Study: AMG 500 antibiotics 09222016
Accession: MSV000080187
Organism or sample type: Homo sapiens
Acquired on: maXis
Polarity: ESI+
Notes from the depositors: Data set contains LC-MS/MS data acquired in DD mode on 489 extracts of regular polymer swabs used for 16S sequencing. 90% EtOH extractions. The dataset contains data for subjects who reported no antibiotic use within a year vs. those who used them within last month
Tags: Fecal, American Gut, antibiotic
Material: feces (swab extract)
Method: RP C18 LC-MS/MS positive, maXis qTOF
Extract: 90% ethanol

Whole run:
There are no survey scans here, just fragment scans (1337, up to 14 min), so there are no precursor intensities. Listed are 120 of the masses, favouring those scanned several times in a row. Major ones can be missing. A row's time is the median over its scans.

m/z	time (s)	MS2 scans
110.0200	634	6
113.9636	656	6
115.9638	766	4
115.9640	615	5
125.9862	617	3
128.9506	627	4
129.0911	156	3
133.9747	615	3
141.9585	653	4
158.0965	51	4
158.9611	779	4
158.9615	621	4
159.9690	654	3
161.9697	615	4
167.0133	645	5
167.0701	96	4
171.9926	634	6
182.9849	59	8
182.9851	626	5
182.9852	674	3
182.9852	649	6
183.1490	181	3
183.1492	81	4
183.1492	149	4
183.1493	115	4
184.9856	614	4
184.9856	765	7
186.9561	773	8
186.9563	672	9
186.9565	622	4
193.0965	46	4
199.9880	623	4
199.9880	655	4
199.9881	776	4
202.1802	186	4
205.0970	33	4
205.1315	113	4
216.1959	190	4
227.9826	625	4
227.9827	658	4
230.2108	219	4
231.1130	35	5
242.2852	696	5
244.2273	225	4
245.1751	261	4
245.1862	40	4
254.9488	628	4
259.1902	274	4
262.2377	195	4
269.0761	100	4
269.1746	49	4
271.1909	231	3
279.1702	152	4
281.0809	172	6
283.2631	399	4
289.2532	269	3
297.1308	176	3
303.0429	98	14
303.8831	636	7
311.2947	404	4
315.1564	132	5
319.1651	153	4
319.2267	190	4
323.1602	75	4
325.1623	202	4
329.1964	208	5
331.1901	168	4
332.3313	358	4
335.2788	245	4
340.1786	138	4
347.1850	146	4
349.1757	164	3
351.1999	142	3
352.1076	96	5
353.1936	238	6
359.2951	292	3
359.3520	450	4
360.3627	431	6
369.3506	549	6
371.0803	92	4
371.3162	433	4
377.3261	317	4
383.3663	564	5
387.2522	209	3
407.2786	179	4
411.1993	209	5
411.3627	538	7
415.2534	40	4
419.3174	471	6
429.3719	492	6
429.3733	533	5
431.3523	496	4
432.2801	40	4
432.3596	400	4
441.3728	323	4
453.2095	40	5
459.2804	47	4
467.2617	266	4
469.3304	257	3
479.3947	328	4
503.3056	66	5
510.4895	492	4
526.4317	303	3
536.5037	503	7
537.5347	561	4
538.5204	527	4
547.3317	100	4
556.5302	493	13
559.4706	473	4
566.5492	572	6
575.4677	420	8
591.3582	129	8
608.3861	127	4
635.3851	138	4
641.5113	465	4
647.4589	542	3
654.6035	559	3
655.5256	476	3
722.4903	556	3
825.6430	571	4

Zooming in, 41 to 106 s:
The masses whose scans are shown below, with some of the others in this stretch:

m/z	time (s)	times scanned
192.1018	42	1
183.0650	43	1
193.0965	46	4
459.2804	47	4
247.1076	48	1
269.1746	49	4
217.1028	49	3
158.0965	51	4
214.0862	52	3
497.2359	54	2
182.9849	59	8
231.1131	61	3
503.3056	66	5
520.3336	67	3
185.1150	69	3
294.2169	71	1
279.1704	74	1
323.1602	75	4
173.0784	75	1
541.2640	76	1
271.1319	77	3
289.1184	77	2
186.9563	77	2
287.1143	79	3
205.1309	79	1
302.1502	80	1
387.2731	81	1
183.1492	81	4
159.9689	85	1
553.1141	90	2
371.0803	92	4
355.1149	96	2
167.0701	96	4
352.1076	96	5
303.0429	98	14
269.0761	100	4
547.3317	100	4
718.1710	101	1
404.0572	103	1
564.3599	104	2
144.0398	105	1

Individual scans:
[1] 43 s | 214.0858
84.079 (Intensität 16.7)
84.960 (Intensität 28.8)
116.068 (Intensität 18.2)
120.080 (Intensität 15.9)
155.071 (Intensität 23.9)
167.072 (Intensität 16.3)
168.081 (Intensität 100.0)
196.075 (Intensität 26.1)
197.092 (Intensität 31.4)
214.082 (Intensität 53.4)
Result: Neutral losses: H2O to 196.075, CH2O2 to 168.081. Small ions: 168.081 C12H10N+, 155.071 C8H11O3+, 120.080 C8H10N+. Possible markers: 120.080 (phenylalanine immonium). Formula: undetermined. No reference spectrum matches.

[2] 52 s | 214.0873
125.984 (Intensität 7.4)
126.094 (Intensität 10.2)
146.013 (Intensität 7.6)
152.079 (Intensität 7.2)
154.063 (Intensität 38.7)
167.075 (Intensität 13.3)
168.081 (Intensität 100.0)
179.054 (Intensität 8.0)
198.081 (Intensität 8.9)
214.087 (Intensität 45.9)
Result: Best ion formula, uncertain: C13H12NO2+. A better scan would help confirm this.
Assigned peaks: 214.087 = C13H12NO2+ precursor | 168.081 = C12H10N+ loss of CH2O2

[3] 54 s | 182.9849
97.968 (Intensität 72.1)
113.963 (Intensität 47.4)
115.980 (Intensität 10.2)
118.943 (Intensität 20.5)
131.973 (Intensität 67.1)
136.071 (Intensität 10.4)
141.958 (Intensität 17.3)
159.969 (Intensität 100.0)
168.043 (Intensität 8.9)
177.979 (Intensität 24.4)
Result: Reads as inorganic or metal-containing ion.

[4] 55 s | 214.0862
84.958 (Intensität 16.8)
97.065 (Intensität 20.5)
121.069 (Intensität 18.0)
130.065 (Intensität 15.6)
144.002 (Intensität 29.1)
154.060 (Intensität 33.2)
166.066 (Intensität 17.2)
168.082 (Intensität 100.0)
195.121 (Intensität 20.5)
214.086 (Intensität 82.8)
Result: Ion C13H12NO2+, likely [M+H]+ of C13H11NO2; structure open.

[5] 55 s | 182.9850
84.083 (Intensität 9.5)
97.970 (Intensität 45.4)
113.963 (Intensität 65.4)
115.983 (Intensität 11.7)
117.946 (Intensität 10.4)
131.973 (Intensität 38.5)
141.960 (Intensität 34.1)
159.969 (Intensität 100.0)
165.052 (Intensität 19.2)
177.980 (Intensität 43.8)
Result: Reads as inorganic or metal-containing ion.

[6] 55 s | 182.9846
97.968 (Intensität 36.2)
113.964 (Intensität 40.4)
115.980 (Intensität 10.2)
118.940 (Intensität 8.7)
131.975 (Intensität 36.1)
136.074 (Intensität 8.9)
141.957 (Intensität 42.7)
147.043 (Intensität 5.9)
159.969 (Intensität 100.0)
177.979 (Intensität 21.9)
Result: Reads as inorganic or metal-containing ion.

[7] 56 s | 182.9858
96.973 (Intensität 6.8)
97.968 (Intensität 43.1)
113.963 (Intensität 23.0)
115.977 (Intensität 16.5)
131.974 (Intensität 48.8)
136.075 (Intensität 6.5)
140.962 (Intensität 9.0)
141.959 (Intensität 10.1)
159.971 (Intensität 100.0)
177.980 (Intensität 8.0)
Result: Reads as inorganic or metal-containing ion.

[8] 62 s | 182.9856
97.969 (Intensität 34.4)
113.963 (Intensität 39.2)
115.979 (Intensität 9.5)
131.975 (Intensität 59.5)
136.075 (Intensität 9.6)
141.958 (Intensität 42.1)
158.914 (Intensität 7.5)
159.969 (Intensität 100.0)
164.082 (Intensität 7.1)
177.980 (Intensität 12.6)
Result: Reads as inorganic or metal-containing ion.

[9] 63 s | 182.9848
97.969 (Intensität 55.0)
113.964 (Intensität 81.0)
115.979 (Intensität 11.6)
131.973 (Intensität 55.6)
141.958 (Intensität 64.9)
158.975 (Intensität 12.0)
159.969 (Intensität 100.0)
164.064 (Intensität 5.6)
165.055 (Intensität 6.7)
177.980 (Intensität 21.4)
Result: Reads as inorganic or metal-containing ion.

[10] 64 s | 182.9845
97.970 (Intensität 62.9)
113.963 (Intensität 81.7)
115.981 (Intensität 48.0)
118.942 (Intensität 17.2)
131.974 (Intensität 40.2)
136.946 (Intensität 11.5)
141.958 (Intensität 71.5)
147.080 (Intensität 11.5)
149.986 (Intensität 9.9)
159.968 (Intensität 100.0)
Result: Reads as inorganic or metal-containing ion.

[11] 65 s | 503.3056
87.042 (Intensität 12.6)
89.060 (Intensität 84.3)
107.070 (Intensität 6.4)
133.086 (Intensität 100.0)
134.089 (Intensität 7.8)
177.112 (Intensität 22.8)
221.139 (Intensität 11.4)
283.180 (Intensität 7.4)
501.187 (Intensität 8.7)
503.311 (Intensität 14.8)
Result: Likely undecaethylene glycol, OCCOCCOCCOCCOCCOCCOCCOCCOCCOCCOCCO (C22H46O12, [M+H]+). A better scan would help confirm this.
Possible structures for C22H46O12 [M+H]+ (probability): undecaethylene glycol, OCCOCCOCCOCCOCCOCCOCCOCCOCCOCCOCCO 0.78 | none of these 0.22
Assigned peaks: 503.311 = C22H47O12+ precursor | 221.139 = C10H21O5+ | 177.112 = C8H17O4+ | 133.086 = C6H13O3+ | 107.070 = C4H11O3+ | 89.060 = C4H9O2+

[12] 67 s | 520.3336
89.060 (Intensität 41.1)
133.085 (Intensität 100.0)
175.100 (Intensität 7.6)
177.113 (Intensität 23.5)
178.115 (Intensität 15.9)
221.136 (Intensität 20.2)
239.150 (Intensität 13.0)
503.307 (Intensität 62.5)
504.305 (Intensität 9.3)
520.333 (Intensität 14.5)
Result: Comes out with scan 11, and together they fit one molecule, C22H46O12, as [M+H]+ there and [M+NH4]+ here. Likely undecaethylene glycol, OCCOCCOCCOCCOCCOCCOCCOCCOCCOCCOCCO (C22H46O12, [M+NH4]+). Class: Organooxygen compounds.
Possible structures for C22H46O12 [M+NH4]+ (probability): undecaethylene glycol, OCCOCCOCCOCCOCCOCCOCCOCCOCCOCCOCCO 0.83 | none of these 0.17
Assigned peaks: 520.333 = C22H50NO12+ precursor | 503.307 = C22H47O12+ loss of NH3 | 177.113 = C8H17O4+ | 133.085 = C6H13O3+ | 89.060 = C4H9O2+

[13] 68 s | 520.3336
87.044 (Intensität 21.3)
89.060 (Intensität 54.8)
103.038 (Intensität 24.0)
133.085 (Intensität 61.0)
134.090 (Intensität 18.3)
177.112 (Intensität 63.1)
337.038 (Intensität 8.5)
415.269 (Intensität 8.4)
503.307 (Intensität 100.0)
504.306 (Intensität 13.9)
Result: Elutes with scan 11, and together they fit one molecule, C22H46O12, as [M+H]+ there and [M+NH4]+ here. Likely undecaethylene glycol, OCCOCCOCCOCCOCCOCCOCCOCCOCCOCCOCCO (C22H46O12, [M+NH4]+).
Possible structures for C22H46O12 [M+NH4]+ (probability): undecaethylene glycol, OCCOCCOCCOCCOCCOCCOCCOCCOCCOCCOCCO 0.83 | none of these 0.17
Assigned peaks: 503.307 = C22H47O12+ loss of NH3 | 177.112 = C8H17O4+ | 133.085 = C6H13O3+ | 103.038 = C4H7O3+ | 89.060 = C4H9O2+ | 87.044 = C4H7O2+

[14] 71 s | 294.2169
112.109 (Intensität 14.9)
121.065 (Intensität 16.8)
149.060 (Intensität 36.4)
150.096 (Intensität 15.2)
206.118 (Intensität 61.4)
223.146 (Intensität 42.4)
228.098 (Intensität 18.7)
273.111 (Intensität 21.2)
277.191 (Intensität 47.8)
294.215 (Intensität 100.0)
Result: Small ions: 121.065 C8H9O+. Formula: undetermined. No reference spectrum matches.

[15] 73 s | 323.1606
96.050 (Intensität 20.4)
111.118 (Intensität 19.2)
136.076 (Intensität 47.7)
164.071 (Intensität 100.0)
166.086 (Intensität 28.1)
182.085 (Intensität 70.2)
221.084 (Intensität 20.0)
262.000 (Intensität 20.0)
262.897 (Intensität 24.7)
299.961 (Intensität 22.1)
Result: Best ion formula, uncertain: C16H23N2O5+.

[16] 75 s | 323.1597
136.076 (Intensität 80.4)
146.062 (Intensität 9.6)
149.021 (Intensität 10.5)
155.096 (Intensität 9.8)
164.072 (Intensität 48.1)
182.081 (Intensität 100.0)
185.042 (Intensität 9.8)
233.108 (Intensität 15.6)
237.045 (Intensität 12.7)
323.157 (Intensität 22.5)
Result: Best ion formula, uncertain: C16H23N2O5+.
Assigned peaks: 323.157 = C16H23N2O5+ precursor | 233.108 = C16H13N2+ | 182.081 = C9H12NO3+ | 136.076 = C8H10NO+

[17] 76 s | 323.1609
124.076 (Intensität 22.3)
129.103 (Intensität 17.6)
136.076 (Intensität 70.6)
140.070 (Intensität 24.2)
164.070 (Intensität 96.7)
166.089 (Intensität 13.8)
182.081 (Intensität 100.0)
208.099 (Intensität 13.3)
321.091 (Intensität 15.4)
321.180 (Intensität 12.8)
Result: Ion C16H23N2O5+, likely [M+H]+ of C16H22N2O5; structure open.
Assigned peaks: 208.099 = C14H12N2+• | 182.081 = C9H12NO3+ | 164.070 = C9H10NO2+ | 140.070 = C7H10NO2+ | 136.076 = C8H10NO+ | 124.076 = C7H10NO+

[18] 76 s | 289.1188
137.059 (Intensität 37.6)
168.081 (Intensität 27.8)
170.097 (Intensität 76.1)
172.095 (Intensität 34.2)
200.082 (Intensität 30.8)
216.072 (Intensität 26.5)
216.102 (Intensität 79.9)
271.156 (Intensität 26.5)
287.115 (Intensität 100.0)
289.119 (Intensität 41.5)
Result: Formula: undetermined. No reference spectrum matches.

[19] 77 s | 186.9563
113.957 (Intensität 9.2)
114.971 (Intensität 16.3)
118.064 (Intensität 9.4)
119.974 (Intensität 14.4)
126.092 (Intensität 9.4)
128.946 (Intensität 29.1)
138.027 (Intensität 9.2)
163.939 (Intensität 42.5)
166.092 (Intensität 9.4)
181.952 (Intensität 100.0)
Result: Reads as inorganic or metal-containing ion.

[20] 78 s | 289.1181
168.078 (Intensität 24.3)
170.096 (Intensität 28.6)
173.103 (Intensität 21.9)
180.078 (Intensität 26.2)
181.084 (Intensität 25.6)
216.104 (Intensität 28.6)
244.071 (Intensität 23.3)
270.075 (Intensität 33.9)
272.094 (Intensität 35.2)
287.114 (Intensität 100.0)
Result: Best ion formula, uncertain: C15H17N2O4+. Some main peaks are unassigned, so the spectrum may be mixed.

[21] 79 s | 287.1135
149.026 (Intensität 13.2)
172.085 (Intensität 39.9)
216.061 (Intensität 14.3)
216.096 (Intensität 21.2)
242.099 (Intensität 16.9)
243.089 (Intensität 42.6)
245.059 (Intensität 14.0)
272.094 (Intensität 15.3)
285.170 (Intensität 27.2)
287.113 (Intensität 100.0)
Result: Best ion formula, uncertain: C14H15N4O3+.

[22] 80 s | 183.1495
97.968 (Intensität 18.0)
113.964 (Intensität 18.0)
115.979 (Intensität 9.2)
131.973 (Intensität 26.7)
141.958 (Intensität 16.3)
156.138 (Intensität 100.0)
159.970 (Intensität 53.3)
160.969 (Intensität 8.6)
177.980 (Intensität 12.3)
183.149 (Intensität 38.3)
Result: Ion C10H19N2O+, likely [M+H]+ of C10H18N2O; structure open. Some main peaks are unassigned, so the spectrum may be mixed.

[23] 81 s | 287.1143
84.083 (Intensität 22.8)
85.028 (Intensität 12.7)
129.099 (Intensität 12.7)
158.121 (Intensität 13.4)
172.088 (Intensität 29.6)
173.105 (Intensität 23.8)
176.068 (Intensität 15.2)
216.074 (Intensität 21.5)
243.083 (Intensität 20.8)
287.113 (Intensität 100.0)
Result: Best ion formula, uncertain: C14H15N4O3+.

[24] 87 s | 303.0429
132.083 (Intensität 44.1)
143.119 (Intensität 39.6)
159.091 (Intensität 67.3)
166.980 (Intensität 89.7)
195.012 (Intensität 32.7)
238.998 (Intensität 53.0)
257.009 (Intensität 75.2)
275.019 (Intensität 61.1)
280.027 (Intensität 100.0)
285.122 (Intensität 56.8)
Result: Formula: undetermined. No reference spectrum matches.

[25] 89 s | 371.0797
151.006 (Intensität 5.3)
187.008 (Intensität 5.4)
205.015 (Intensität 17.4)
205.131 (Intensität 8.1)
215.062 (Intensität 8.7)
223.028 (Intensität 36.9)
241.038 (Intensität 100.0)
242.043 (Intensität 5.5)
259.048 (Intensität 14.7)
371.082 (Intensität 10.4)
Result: Reads as metal adduct ion.

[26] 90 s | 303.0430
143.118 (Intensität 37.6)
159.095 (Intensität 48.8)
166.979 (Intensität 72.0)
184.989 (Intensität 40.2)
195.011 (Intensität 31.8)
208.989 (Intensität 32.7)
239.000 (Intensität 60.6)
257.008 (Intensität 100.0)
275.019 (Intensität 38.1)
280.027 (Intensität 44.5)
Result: Formula: undetermined. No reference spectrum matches.

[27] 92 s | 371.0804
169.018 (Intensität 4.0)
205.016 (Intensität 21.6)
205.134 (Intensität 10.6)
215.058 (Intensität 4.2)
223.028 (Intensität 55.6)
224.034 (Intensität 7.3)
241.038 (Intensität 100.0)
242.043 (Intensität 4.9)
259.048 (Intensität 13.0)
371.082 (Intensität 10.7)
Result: Reads as metal adduct ion.

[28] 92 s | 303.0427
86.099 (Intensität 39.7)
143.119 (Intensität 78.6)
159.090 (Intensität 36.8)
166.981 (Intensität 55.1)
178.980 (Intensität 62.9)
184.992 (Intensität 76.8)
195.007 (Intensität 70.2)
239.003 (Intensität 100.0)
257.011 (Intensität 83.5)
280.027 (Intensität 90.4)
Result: Formula: undetermined. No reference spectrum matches.

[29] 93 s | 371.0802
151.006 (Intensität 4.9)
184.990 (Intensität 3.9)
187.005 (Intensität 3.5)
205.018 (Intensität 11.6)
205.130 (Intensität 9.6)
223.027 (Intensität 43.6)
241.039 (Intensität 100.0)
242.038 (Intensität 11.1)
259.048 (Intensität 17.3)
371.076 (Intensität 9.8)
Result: Reads as metal adduct ion.

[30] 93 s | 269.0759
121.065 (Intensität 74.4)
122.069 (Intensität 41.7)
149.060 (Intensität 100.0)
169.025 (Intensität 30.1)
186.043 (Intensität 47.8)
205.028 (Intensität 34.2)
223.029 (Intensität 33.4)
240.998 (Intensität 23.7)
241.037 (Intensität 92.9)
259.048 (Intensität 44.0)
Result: Formula: undetermined. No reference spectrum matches.

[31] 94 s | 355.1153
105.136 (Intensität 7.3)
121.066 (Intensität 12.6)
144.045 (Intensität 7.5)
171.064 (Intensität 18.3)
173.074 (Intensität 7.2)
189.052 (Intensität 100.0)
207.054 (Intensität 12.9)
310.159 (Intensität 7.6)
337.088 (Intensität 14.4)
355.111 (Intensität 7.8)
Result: Best ion formula, uncertain: C18H20NaO6+.
Assigned peaks: 355.111 = C18H20NaO6+ precursor | 189.052 = C9H10NaO3+

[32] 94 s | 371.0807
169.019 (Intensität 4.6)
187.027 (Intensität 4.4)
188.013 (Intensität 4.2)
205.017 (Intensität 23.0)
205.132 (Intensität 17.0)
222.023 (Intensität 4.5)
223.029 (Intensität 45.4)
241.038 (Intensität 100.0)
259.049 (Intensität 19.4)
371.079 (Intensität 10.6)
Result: Reads as metal adduct ion.

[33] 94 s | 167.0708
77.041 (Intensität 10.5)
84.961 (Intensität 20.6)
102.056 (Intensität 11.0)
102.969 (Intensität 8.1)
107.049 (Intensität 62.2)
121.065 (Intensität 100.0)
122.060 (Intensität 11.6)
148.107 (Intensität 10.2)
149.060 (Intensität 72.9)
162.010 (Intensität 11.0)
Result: Neutral losses: H2O to 149.060, CH2O2 to 121.065, C2H4O2 to 107.049. Small ions: 122.060 C7H8NO+, 107.049 C7H7O+. Formula: undetermined. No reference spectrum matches.

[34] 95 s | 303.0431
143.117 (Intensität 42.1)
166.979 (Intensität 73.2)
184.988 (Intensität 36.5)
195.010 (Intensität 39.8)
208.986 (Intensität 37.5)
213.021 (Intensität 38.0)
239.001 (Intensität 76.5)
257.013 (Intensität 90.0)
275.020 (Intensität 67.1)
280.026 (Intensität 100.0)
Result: Formula: undetermined. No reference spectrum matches.

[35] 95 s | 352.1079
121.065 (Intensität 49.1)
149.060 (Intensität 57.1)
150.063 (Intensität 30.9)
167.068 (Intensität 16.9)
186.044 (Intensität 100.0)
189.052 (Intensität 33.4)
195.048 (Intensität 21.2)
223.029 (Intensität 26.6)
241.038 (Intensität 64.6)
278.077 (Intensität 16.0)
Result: Small ions: 121.065 C8H9O+. Formula: undetermined. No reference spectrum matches.

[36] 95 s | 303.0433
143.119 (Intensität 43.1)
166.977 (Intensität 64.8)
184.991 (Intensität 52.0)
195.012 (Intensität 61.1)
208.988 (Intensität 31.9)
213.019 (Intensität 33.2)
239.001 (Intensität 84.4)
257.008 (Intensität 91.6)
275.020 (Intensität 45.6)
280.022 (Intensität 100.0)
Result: Formula: undetermined. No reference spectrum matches.

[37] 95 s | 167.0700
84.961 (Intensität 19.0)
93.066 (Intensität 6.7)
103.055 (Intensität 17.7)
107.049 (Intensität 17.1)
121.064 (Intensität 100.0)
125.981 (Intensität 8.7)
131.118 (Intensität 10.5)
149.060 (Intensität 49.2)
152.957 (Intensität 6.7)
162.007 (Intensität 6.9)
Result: Composition C9H11O3+; not identified further. A better scan would help confirm this.

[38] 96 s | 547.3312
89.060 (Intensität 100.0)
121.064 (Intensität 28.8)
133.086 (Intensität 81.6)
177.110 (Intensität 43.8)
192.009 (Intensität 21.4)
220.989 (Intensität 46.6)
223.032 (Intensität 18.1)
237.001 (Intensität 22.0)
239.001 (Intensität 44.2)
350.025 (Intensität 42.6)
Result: Likely dodecaethylene glycol, OCCOCCOCCOCCOCCOCCOCCOCCOCCOCCOCCOCCO (C24H50O13, [M+H]+). Some main peaks are unassigned, so the spectrum may be mixed.

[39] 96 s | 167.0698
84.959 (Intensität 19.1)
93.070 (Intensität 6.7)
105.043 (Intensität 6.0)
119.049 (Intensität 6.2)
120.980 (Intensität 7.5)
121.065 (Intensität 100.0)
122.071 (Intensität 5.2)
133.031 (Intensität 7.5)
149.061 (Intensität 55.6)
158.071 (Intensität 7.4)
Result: [M+H]+ of C9H10O3; a weak lead is 3-(2-hydroxyphenyl)propanoate, O=C(O)CCc1ccccc1O or something close to it. A better scan would help confirm this.
Possible structures for C9H10O3 [M+H]+ (probability): 3-(2-hydroxyphenyl)propanoate, O=C(O)CCc1ccccc1O 0.43 | 3-(4-hydroxyphenyl)propionic acid, O=C(O)CCc1ccc(O)cc1 0.14 | 3-(3-Hydroxyphenyl)propionic acid, O=C(O)CCc1cccc(O)c1 0.09 | none of these 0.34
Assigned peaks: 121.065 = C8H9O+ loss of CH2O2 | 119.049 = C8H7O+ loss of CH4O2 | 93.070 = C7H9+ loss of C2H2O3

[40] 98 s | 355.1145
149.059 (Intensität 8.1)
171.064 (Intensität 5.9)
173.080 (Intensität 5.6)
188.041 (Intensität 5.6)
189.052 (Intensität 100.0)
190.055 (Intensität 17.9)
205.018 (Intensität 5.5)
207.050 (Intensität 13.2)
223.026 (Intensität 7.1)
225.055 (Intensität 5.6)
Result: Elutes with scan 39, and the two masses fit one molecule, C9H10O3, as [M+H]+ there and [2M+Na]+ here. So this ion is probably C18H20NaO6+.
Assigned peaks: 225.055 = C14H9O3+ | 189.052 = C9H10NaO3+ | 173.080 = C8H13O4+ | 171.064 = C8H11O4+ | 149.059 = C9H9O2+

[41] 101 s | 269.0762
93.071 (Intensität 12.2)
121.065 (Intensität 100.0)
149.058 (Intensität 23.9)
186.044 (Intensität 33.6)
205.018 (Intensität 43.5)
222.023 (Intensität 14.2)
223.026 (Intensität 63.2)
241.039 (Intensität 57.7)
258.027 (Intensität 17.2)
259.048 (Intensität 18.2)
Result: Formula: undetermined. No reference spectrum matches.

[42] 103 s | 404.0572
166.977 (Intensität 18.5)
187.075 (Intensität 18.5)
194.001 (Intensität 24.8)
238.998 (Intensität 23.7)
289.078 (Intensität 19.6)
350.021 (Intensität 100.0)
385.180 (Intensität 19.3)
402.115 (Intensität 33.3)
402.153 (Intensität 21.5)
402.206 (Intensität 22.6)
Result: Formula: undetermined. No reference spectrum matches.

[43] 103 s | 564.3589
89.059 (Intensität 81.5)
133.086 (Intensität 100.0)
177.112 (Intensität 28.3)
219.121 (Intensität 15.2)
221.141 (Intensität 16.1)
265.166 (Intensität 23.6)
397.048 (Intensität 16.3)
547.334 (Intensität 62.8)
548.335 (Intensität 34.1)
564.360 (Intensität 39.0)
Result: Comes out with scan 38, and together they fit one molecule, C24H50O13, as [M+H]+ there and [M+NH4]+ here. So this ion is probably C24H54NO13+.
Assigned peaks: 564.360 = C24H54NO13+ precursor | 547.334 = C24H51O13+ loss of NH3 | 265.166 = C15H23NO3+• | 221.141 = C13H19NO2+• | 177.112 = C8H17O4+ | 133.086 = C6H13O3+ | 89.059 = C4H9O2+

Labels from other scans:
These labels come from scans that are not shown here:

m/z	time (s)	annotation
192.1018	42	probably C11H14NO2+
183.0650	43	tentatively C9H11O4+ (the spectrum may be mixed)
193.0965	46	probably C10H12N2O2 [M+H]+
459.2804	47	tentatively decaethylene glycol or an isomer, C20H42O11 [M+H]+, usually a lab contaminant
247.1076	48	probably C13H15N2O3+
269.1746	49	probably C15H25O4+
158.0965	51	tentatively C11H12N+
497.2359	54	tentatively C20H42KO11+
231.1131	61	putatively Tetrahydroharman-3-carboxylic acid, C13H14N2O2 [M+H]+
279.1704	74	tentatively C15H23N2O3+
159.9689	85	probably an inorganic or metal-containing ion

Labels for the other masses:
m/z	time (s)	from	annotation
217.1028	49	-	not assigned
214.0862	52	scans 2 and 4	probably C13H11NO2 [M+H]+
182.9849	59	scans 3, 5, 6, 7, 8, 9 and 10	probably an inorganic or metal-containing ion
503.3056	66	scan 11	likely undecaethylene glycol, C22H46O12 [M+H]+, usually a lab contaminant
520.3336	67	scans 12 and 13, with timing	probably [M+NH4]+ of the molecule that gives 503.3056 (likely undecaethylene glycol), usually a lab contaminant
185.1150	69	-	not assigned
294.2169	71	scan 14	not assigned
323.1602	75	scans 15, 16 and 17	probably C16H22N2O5 [M+H]+
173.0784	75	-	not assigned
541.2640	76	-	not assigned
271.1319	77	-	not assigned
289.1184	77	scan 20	tentatively C15H17N2O4+ (the spectrum may be mixed)
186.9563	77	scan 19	probably an inorganic or metal-containing ion
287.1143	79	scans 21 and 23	tentatively C14H15N4O3+
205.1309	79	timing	probably [M+Na]+ of the molecule that gives 183.1492 (C10H18N2O)
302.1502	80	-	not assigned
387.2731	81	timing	probably [2M+Na]+ of the molecule that gives 183.1492 (C10H18N2O)
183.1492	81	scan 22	probably C10H18N2O [M+H]+ (the spectrum may be mixed)
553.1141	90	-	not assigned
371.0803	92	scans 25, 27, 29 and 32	probably a metal adduct ion
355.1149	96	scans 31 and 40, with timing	probably [2M+Na]+ of the molecule that gives 167.0701 (tentatively 3-(2-hydroxyphenyl)propanoate or an isomer)
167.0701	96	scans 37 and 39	tentatively 3-(2-hydroxyphenyl)propanoate or an isomer, C9H10O3 [M+H]+
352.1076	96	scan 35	not assigned
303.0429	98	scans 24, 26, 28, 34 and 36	not assigned
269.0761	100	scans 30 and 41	not assigned
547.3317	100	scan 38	likely dodecaethylene glycol, C24H50O13 [M+H]+ (the spectrum may be mixed), usually a lab contaminant
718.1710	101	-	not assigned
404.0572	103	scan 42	not assigned
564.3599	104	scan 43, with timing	probably [M+NH4]+ of the molecule that gives 547.3317 (likely dodecaethylene glycol), usually a lab contaminant
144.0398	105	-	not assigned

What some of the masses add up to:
- At 66 s, 2 masses probably come from one molecule, likely undecaethylene glycol (C22H46O12), usually a lab contaminant: 503.3056 [M+H]+ and 520.3336 [M+NH4]+.
- At 81 s, 3 masses probably come from one molecule, C10H18N2O: 183.1492 [M+H]+, 205.1309 [M+Na]+ and 387.2731 [2M+Na]+.
- At 96 s, 2 masses probably come from one molecule, tentatively 3-(2-hydroxyphenyl)propanoate or an isomer (C9H10O3): 167.0701 [M+H]+ and 355.1149 [2M+Na]+.
- At 100 s, 2 masses probably come from one molecule, likely dodecaethylene glycol (C24H50O13), usually a lab contaminant: 547.3317 [M+H]+ and 564.3599 [M+NH4]+.